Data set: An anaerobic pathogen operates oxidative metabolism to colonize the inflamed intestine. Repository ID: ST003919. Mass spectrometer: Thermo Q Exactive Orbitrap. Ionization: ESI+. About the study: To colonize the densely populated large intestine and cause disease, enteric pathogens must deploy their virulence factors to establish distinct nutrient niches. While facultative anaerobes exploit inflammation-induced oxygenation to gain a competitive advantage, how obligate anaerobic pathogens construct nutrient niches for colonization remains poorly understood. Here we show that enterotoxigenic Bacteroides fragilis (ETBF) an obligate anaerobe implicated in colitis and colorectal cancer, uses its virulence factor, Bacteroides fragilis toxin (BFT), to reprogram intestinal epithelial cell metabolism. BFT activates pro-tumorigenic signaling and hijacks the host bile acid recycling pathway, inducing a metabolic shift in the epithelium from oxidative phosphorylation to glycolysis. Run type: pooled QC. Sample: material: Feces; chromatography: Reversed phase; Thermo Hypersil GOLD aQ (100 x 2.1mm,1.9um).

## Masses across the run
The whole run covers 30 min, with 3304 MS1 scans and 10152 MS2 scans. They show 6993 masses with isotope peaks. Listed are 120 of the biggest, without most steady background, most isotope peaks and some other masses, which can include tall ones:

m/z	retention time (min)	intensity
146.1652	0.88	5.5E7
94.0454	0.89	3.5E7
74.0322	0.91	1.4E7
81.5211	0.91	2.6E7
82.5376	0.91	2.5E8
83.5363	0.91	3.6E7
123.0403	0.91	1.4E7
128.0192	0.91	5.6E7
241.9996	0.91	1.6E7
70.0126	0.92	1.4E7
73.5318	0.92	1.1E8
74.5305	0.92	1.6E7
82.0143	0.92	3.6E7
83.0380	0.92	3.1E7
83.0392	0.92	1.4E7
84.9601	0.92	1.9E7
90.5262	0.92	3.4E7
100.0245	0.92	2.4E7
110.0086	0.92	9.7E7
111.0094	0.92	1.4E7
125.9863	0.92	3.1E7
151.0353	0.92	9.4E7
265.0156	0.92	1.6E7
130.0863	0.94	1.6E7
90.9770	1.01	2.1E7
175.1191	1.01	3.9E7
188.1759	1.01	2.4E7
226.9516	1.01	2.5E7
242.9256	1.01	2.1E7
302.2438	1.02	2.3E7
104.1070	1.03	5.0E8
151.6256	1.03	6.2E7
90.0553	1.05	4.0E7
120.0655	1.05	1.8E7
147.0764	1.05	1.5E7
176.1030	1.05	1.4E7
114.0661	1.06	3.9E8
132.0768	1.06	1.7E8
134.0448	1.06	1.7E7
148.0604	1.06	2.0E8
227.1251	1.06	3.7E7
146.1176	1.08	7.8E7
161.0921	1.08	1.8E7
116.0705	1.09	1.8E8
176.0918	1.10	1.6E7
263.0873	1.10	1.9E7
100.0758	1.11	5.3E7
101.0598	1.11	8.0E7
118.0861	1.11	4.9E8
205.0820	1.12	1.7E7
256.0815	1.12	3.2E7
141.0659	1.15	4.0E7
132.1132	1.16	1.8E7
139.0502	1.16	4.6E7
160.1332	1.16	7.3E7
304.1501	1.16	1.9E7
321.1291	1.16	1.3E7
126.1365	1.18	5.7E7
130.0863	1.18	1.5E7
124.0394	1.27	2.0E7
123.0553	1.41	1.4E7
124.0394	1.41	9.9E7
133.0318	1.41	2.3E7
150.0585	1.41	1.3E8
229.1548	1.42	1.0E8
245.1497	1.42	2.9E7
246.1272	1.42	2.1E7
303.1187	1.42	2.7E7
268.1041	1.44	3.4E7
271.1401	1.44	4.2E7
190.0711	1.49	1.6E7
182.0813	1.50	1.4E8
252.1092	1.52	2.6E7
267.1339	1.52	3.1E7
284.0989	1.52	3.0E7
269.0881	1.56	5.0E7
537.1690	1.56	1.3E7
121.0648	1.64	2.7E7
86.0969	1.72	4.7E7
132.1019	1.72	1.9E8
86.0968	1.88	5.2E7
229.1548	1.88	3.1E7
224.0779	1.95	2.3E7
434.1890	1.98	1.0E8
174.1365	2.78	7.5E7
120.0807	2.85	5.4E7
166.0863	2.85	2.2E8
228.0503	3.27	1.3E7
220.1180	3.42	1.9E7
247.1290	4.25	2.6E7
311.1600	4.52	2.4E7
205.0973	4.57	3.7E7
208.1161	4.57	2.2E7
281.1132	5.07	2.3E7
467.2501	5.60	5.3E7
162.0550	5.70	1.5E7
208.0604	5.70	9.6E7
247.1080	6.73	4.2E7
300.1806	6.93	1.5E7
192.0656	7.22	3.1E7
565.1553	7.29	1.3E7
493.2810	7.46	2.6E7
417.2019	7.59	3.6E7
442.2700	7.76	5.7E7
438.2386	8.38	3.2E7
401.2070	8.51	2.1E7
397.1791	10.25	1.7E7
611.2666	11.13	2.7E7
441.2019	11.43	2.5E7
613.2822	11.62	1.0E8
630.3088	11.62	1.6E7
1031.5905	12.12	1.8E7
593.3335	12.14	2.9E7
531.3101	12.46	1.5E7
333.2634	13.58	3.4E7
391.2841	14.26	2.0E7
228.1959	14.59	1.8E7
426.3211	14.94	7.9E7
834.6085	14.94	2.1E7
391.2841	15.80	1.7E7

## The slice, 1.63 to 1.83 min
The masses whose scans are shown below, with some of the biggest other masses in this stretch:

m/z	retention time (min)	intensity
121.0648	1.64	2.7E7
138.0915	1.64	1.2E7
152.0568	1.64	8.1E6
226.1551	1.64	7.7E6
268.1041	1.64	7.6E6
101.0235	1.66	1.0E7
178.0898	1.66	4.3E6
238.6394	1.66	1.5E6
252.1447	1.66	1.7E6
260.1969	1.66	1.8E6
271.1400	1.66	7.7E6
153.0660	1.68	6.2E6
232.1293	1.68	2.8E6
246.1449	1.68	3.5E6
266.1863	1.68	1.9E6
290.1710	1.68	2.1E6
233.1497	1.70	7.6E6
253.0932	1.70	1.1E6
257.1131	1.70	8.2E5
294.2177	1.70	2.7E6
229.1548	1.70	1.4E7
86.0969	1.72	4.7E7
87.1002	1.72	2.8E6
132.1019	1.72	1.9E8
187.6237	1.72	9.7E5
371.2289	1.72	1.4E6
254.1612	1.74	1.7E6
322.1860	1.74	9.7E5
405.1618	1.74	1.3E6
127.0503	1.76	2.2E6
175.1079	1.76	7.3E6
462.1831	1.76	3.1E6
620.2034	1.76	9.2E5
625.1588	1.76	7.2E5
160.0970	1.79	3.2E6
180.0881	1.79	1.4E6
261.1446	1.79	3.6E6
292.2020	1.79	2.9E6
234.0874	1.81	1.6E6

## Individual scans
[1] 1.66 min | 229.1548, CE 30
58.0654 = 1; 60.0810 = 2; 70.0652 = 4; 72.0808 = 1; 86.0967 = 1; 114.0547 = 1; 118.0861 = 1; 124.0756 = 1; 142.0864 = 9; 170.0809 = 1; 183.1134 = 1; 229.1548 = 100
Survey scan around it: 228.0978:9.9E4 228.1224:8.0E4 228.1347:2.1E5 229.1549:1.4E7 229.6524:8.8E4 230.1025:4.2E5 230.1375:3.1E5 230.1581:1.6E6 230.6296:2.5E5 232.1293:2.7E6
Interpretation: Tentatively Tmap, CC(C(=O)N1CCCC1C(=O)[O-])[N+](C)(C)C (C11H21N2O3, [M]+). (p = 0.70).
Chance of each structure for C11H20N2O3 [M]+: Tmap, CC(C(=O)N1CCCC1C(=O)[O-])[N+](C)(C)C (0.70); other (0.30)
Peak formulas, by exact mass: m/z 229.1548 precursor; m/z 183.1134 C9H15N2O2+ (loss of C2H6O); m/z 170.0809 C8H12NO3+ (loss of C3H9N); m/z 142.0864 C7H12NO2+ (loss of C4H9NO); m/z 124.0756 C7H10NO+; m/z 118.0861 C5H12NO2+; m/z 114.0547 C5H8NO2+; m/z 86.0967 C5H12N+; m/z 72.0808 C4H10N+; m/z 70.0652 C4H8N+; m/z 60.0810 C3H10N+; m/z 58.0654 C3H8N+

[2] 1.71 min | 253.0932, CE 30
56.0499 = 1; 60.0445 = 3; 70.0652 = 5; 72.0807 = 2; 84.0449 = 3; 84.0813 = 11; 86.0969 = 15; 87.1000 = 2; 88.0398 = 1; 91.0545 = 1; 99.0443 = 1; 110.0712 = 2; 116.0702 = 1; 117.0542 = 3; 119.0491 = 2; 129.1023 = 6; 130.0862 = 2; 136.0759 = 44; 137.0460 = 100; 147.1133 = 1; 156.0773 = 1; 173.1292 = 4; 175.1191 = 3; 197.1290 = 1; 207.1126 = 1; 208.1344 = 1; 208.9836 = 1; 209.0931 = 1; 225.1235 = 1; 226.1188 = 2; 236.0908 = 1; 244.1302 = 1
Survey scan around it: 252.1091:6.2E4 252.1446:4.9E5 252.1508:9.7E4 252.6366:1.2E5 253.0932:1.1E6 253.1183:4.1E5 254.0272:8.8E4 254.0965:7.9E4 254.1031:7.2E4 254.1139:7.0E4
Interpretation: [M+H]+ of C10H12N4O4; a weak lead is Deoxyinosine, O=c1[nH]cnc2c1ncn2C1CC(O)C(CO)O1 or something close to it. (p = 0.64).
Chance of each structure for C10H12N4O4 [M+H]+: Deoxyinosine, O=c1[nH]cnc2c1ncn2C1CC(O)C(CO)O1 (0.25); other (0.75)
Peak formulas, by exact mass: m/z 137.0460 C5H5N4O+; m/z 136.0759 C8H10NO+; m/z 84.0813 C5H10N+; m/z 70.0652 C4H8N+

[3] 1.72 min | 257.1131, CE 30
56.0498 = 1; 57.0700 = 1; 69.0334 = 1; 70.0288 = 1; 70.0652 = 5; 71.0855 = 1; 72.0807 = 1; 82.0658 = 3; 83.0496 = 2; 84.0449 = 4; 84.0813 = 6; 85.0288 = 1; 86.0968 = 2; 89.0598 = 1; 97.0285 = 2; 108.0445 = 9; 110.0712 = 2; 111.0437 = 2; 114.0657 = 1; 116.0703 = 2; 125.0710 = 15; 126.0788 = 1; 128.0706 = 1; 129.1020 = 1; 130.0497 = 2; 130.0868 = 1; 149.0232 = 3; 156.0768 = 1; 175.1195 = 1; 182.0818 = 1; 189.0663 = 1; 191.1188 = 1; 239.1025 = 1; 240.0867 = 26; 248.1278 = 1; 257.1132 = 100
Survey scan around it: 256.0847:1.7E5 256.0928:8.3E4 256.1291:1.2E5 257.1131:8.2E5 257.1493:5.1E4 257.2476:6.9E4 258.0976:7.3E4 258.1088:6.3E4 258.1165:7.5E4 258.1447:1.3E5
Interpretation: Tentatively 1-(beta-Ribofuranosyl)-1,4-dihydronicotinamide, NC(=O)C1=CN(C2OC(CO)C(O)C2O)C=CC1 (C11H16N2O5, [M+H]+). (p = 0.54).
Chance of each structure for C11H16N2O5 [M+H]+: 1-(beta-Ribofuranosyl)-1,4-dihydronicotinamide, NC(=O)C1=CN(C2OC(CO)C(O)C2O)C=CC1 (0.54); NC(=O)C1=CN(C2(O)COC(CO)C2O)C=CC1 (0.03); other (0.43)
Peak formulas, by exact mass: m/z 257.1132 precursor; m/z 240.0867 C11H14NO5+ (loss of NH3); m/z 239.1025 C11H15N2O4+ (loss of H2O); m/z 189.0663 C10H9N2O2+; m/z 149.0232 C8H5O3+; m/z 130.0868 C6H12NO2+; m/z 130.0497 C5H8NO3+; m/z 125.0710 C6H9N2O+; m/z 116.0703 C5H10NO2+; m/z 111.0437 C6H7O2+; m/z 108.0445 C6H6NO+; m/z 97.0285 C5H5O2+; m/z 86.0968 C5H12N+; m/z 84.0813 C5H10N+; m/z 84.0449 C4H6NO+; m/z 83.0496 C5H7O+; m/z 82.0658 C5H8N+; m/z 70.0652 C4H8N+; m/z 70.0288 C3H4NO+; m/z 69.0334 C4H5O+; m/z 57.0700 C4H9+; m/z 56.0498 C3H6N+

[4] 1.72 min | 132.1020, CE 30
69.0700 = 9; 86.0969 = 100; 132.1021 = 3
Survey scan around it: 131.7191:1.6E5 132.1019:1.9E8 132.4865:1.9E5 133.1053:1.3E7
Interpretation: [M+H]+ of C6H13NO2; a weak lead is Isoleucine, CCC(C)C(N)C(=O)O or something close to it. (p = 0.53).
Chance of each structure for C6H13NO2 [M+H]+: Isoleucine, CCC(C)C(N)C(=O)O (0.26); Leucine, CC(C)CC(N)C(=O)O (0.09); Norleucine, CCCCC(N)C(=O)O (0.03); other (0.62)
Peak formulas, by exact mass: m/z 132.1021 precursor; m/z 86.0969 C5H12N+ (loss of CH2O2); m/z 69.0700 C5H9+ (loss of CH5NO2)

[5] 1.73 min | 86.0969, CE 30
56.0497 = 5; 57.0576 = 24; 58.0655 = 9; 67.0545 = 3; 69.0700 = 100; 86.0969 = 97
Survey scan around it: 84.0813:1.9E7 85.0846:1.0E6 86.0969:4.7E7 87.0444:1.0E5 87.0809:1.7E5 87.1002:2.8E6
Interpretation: Appears at about the same time as scan 4, whose fragments include this mass, so it may be a piece broken off in the ion source. Without that clue: C5H12N+; most likely C5H11N as [M+H]+. No structure assigned. (p = 0.82).
Peak formulas, by exact mass: m/z 86.0969 precursor; m/z 69.0700 C5H9+ (loss of NH3); m/z 58.0655 C3H8N+ (loss of C2H4); m/z 56.0497 C3H6N+ (loss of C2H6)

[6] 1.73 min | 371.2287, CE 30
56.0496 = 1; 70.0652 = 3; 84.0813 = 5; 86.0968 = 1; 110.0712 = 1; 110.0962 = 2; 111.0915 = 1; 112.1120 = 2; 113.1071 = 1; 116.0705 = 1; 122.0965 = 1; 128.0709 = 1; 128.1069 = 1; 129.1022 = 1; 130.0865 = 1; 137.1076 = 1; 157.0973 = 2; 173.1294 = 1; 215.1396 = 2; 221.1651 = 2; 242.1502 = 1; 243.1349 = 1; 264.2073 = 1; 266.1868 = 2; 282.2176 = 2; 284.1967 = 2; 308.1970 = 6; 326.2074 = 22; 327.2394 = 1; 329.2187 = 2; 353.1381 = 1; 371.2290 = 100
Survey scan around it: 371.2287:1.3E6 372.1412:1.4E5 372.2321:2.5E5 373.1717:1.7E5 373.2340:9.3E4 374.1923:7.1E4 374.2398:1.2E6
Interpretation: C17H31N4O5+; most likely C17H30N4O5 as [M+H]+. No structure assigned. (p = 0.78).
Peak formulas, by exact mass: m/z 371.2290 precursor; m/z 329.2187 C15H29N4O4+ (loss of C2H2O); m/z 327.2394 C16H31N4O3+ (loss of CO2); m/z 326.2074 C16H28N3O4+ (loss of CH3NO); m/z 308.1970 C16H26N3O3+ (loss of CH5NO2); m/z 284.1967 C14H26N3O3+ (loss of C3H5NO2); m/z 282.2176 C15H28N3O2+ (loss of C2H3NO3); m/z 266.1868 C14H24N3O2+; m/z 264.2073 C15H26N3O+; m/z 242.1502 C11H20N3O3+; m/z 221.1651 C13H21N2O+; m/z 215.1396 C10H19N2O3+; m/z 173.1294 C8H17N2O2+; m/z 157.0973 C7H13N2O2+; m/z 137.1076 C8H13N2+; m/z 130.0865 C6H12NO2+; m/z 128.0709 C6H10NO2+; m/z 116.0705 C5H10NO2+; m/z 112.1120 C7H14N+; m/z 110.0962 C7H12N+; m/z 86.0968 C5H12N+; m/z 84.0813 C5H10N+; m/z 70.0652 C4H8N+

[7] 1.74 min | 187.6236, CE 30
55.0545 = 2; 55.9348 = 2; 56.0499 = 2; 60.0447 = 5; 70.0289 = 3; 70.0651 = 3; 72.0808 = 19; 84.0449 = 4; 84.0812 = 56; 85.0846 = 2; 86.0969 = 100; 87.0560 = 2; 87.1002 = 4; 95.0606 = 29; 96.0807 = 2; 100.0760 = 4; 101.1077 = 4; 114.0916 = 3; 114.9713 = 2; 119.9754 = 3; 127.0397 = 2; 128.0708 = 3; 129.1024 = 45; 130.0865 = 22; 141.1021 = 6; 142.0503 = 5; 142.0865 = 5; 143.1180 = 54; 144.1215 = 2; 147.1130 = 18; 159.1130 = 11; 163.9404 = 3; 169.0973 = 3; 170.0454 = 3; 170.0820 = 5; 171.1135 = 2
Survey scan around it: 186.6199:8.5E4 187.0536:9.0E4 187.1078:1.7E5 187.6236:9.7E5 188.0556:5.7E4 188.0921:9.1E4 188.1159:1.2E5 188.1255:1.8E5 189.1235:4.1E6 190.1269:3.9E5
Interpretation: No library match. Formula: undetermined.

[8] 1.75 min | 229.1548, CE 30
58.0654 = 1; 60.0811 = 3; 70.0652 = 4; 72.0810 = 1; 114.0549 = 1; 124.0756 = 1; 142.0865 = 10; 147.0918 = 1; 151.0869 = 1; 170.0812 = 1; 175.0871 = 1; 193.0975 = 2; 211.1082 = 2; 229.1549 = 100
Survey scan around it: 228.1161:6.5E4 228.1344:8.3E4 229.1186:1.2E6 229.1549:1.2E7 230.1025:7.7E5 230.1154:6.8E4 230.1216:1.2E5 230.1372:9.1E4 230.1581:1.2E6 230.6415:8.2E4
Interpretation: Tentatively Tmap, CC(C(=O)N1CCCC1C(=O)[O-])[N+](C)(C)C (C11H21N2O3, [M]+). (p = 0.68).
Chance of each structure for C11H20N2O3 [M]+: Tmap, CC(C(=O)N1CCCC1C(=O)[O-])[N+](C)(C)C (0.68); other (0.32)
Peak formulas, by exact mass: m/z 229.1549 precursor; m/z 170.0812 C8H12NO3+ (loss of C3H9N); m/z 151.0869 C8H11N2O+; m/z 147.0918 C9H11N2+; m/z 142.0865 C7H12NO2+ (loss of C4H9NO); m/z 124.0756 C7H10NO+; m/z 114.0549 C5H8NO2+; m/z 72.0810 C4H10N+; m/z 70.0652 C4H8N+; m/z 60.0811 C3H10N+; m/z 58.0654 C3H8N+

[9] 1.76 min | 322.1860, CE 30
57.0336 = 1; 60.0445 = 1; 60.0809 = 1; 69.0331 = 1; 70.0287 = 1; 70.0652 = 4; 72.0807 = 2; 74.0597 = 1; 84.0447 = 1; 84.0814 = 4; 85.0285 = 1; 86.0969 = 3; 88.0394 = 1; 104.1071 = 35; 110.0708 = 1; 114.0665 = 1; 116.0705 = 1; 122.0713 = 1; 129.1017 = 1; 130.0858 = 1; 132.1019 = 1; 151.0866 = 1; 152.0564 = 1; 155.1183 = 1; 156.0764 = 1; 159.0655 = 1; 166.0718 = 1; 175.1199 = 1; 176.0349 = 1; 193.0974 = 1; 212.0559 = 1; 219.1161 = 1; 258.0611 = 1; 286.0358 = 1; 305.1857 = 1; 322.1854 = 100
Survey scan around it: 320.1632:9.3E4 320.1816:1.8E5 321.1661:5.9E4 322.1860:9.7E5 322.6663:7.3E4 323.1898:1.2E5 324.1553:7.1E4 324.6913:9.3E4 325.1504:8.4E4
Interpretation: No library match. Candidate ion formulas, none certain: C14H28NO7+, score 0.74. Low-mass fragments fit 104.1071 C5H14NO+, 86.0969 C5H12N+, 72.0807 C4H10N+, 70.0652 C4H8N+. Often a marker: 104.1071 (choline); isomers are possible.

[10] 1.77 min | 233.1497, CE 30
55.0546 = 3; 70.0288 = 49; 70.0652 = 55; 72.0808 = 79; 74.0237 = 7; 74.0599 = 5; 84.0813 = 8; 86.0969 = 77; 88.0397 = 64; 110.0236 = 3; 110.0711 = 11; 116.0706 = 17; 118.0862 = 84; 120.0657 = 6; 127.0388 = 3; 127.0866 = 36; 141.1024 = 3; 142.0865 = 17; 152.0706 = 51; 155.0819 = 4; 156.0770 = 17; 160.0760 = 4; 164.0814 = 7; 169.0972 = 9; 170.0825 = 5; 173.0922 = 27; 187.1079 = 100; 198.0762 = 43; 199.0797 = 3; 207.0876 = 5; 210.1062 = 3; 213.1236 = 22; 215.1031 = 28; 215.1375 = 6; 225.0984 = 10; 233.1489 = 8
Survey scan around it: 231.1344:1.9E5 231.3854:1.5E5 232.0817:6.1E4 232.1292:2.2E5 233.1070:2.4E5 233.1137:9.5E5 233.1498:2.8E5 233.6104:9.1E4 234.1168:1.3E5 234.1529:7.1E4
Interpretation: C10H21N2O4+; most likely C10H20N2O4 as [M+H]+. No structure assigned. (p = 0.86) The spectrum may be mixed.
Peak formulas, by exact mass: m/z 233.1489 precursor; m/z 187.1079 C8H15N2O3+ (loss of C2H6O); m/z 173.0922 C7H13N2O3+ (loss of C3H8O); m/z 169.0972 C8H13N2O2+; m/z 152.0706 C8H10NO2+; m/z 142.0865 C7H12NO2+ (loss of C3H9NO2); m/z 127.0866 C6H11N2O+; m/z 120.0657 C4H10NO3+; m/z 118.0862 C5H12NO2+; m/z 116.0706 C5H10NO2+; m/z 88.0397 C3H6NO2+; m/z 86.0969 C5H12N+; m/z 84.0813 C5H10N+; m/z 74.0599 C3H8NO+; m/z 74.0237 C2H4NO2+; m/z 72.0808 C4H10N+; m/z 70.0652 C4H8N+; m/z 70.0288 C3H4NO+

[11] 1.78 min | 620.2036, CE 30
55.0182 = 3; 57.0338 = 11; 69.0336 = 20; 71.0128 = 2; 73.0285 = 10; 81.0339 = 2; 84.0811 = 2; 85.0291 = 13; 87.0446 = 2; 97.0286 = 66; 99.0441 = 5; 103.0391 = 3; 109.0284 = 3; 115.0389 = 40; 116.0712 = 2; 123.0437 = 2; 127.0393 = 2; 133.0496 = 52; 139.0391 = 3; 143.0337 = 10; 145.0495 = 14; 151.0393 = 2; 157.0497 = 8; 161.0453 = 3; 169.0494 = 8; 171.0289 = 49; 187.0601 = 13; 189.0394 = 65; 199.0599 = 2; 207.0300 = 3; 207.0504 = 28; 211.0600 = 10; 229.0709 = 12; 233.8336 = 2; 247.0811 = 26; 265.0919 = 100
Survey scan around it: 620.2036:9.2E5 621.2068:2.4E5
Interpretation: C22H38NO19+; most likely C22H34O19 as [M+NH4]+. No structure assigned. (p = 0.85).
Chance of each structure for C22H34O19 [M+NH4]+: Ribocitrin, O=C(O)CCC(CC(=O)O)(OC1OC(CO)C(OC2OC(CO)C(O)C2OC2OC(CO)C(O)C2O)C1O)C(=O)O (0.43); O=C(O)CCC(CC(=O)O)(OC1OC(CO)C(OC2OC(CO)C(O)C2O)C1OC1OC(CO)C(O)C1O)C(=O)O (0.11); other (0.46)
Peak formulas, by exact mass: m/z 265.0919 C10H17O8+; m/z 247.0811 C10H15O7+; m/z 229.0709 C10H13O6+; m/z 211.0600 C10H11O5+; m/z 207.0504 C7H11O7+; m/z 189.0394 C7H9O6+; m/z 187.0601 C8H11O5+; m/z 171.0289 C7H7O5+; m/z 169.0494 C8H9O4+; m/z 157.0497 C7H9O4+; m/z 145.0495 C6H9O4+; m/z 143.0337 C6H7O4+; m/z 133.0496 C5H9O4+; m/z 115.0389 C5H7O3+; m/z 99.0441 C5H7O2+; m/z 97.0286 C5H5O2+; m/z 85.0291 C4H5O2+; m/z 73.0285 C3H5O2+; m/z 69.0336 C4H5O+; m/z 57.0338 C3H5O+

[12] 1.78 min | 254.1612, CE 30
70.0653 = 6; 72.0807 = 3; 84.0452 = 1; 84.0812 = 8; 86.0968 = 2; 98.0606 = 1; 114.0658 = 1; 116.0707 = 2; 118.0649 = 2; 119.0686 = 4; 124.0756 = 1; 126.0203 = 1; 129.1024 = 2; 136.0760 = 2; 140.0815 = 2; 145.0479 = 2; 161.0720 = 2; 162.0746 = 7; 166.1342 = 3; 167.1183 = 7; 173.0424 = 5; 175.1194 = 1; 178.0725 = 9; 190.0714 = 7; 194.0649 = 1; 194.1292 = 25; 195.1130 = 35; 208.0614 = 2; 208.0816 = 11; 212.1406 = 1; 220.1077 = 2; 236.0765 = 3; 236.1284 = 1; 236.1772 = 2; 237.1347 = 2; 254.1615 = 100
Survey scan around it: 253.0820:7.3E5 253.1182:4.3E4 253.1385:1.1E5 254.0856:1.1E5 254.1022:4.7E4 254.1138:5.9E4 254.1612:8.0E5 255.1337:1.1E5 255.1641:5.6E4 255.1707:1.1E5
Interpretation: Tentative composition C11H20N5O2+. (p = 0.52).
Peak formulas, by exact mass: m/z 254.1615 precursor; m/z 237.1347 C11H17N4O2+ (loss of NH3); m/z 195.1130 C10H15N2O2+ (loss of CH5N3); m/z 194.1292 C10H16N3O+ (loss of CH4N2O); m/z 167.1183 C9H15N2O+ (loss of C2H5N3O); m/z 166.1342 C9H16N3+ (loss of C2H4N2O2); m/z 161.0720 C9H9N2O+; m/z 140.0815 C6H10N3O+; m/z 136.0760 C8H10NO+; m/z 129.1024 C6H13N2O+; m/z 118.0649 C8H8N+; m/z 116.0707 C5H10NO2+; m/z 86.0968 C5H12N+; m/z 84.0812 C5H10N+; m/z 72.0807 C4H10N+; m/z 70.0653 C4H8N+

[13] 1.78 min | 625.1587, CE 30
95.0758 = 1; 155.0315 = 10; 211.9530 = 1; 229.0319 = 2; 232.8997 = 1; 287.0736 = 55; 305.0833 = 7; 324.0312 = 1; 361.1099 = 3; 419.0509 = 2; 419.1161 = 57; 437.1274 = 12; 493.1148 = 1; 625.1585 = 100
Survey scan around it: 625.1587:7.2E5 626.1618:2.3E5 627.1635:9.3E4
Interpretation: Elutes with scan 11, and together they fit one molecule, C22H34O19, as [M+NH4]+ there and [M+Na]+ here. So this ion is probably C22H34NaO19+.
Chance of each structure for C22H34O19 [M+Na]+: Ribocitrin, O=C(O)CCC(CC(=O)O)(OC1OC(CO)C(OC2OC(CO)C(O)C2OC2OC(CO)C(O)C2O)C1O)C(=O)O (0.46); O=C(O)CCC(CC(=O)O)(OC1OC(CO)C(OC2OC(CO)C(O)C2O)C1OC1OC(CO)C(O)C1O)C(=O)O (0.18); other (0.36)
Peak formulas, by exact mass: m/z 625.1585 precursor; m/z 437.1274 C15H26NaO13+; m/z 419.1161 C15H24NaO12+; m/z 361.1099 C13H22NaO10+; m/z 287.0736 C10H16NaO8+; m/z 155.0315 C5H8NaO4+

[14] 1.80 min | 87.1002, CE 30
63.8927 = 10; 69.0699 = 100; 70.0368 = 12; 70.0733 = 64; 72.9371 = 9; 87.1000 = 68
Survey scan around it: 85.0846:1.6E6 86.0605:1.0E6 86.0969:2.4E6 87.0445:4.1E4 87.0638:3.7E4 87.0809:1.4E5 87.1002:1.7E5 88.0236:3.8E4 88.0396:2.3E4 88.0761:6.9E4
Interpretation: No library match. Formula: undetermined. Precursor loses NH3 to 70.0733. The spectrum may be mixed.

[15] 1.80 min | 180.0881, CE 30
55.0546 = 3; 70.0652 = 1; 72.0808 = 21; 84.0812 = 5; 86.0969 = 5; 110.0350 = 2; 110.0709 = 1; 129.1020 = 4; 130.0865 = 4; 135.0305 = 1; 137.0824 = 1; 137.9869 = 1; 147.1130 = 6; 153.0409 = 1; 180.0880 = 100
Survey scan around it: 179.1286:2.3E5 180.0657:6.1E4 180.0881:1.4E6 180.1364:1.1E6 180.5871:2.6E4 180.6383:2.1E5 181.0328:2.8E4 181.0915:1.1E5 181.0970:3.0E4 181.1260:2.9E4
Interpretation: Tentative composition C7H10N5O+. This spectrum alone may not be enough to confirm it.

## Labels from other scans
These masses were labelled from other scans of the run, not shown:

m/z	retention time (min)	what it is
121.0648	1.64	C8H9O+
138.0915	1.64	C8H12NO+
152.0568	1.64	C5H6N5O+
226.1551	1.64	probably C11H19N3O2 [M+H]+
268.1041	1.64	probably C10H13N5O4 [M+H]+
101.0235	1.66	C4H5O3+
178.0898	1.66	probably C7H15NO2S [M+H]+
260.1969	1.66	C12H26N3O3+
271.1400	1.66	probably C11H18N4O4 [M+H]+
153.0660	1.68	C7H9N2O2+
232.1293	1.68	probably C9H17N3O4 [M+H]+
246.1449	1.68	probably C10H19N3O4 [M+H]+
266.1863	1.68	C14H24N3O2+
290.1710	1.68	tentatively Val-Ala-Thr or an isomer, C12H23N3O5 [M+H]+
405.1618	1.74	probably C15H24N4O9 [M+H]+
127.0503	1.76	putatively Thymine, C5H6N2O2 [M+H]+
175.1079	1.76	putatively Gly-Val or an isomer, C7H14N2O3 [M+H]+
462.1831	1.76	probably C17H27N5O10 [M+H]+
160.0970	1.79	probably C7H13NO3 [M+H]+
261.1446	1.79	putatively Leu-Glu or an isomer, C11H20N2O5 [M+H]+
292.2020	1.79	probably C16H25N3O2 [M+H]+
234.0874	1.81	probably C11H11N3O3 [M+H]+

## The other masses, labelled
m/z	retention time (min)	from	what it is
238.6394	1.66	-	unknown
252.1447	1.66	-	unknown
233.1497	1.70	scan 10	probably C10H20N2O4 [M+H]+ (the spectrum may be mixed)
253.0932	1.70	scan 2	tentatively Deoxyinosine or an isomer, C10H12N4O4 [M+H]+
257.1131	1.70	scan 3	tentatively 1-(beta-Ribofuranosyl)-1,4-dihydronicotinamide, C11H16N2O5 [M+H]+
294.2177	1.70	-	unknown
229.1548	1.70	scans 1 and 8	tentatively Tmap, C11H21N2O3 [M]+
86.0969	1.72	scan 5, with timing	C5H12N+, probably an in-source fragment of the molecule that gives 132.1019 (tentatively Isoleucine or an isomer)
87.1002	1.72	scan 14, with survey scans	probably an isotope peak of 86.0969
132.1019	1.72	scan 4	tentatively Isoleucine or an isomer, C6H13NO2 [M+H]+
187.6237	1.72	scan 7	unknown
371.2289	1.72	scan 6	probably C17H30N4O5 [M+H]+
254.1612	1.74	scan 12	tentatively C11H20N5O2+
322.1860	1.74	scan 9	unknown
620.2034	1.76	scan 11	probably C22H34O19 [M+NH4]+
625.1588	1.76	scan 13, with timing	probably [M+Na]+ of the molecule that gives 620.2034 (C22H34O19)
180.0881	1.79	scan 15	tentatively C7H10N5O+

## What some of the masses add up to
- At 1.72 min, 2 masses probably come from one molecule, tentatively Isoleucine or an isomer (C6H13NO2): 132.1019 [M+H]+ and 86.0969 fragment.
- At 1.76 min, 2 masses probably come from one molecule, C22H34O19: 620.2034 [M+NH4]+ and 625.1588 [M+Na]+.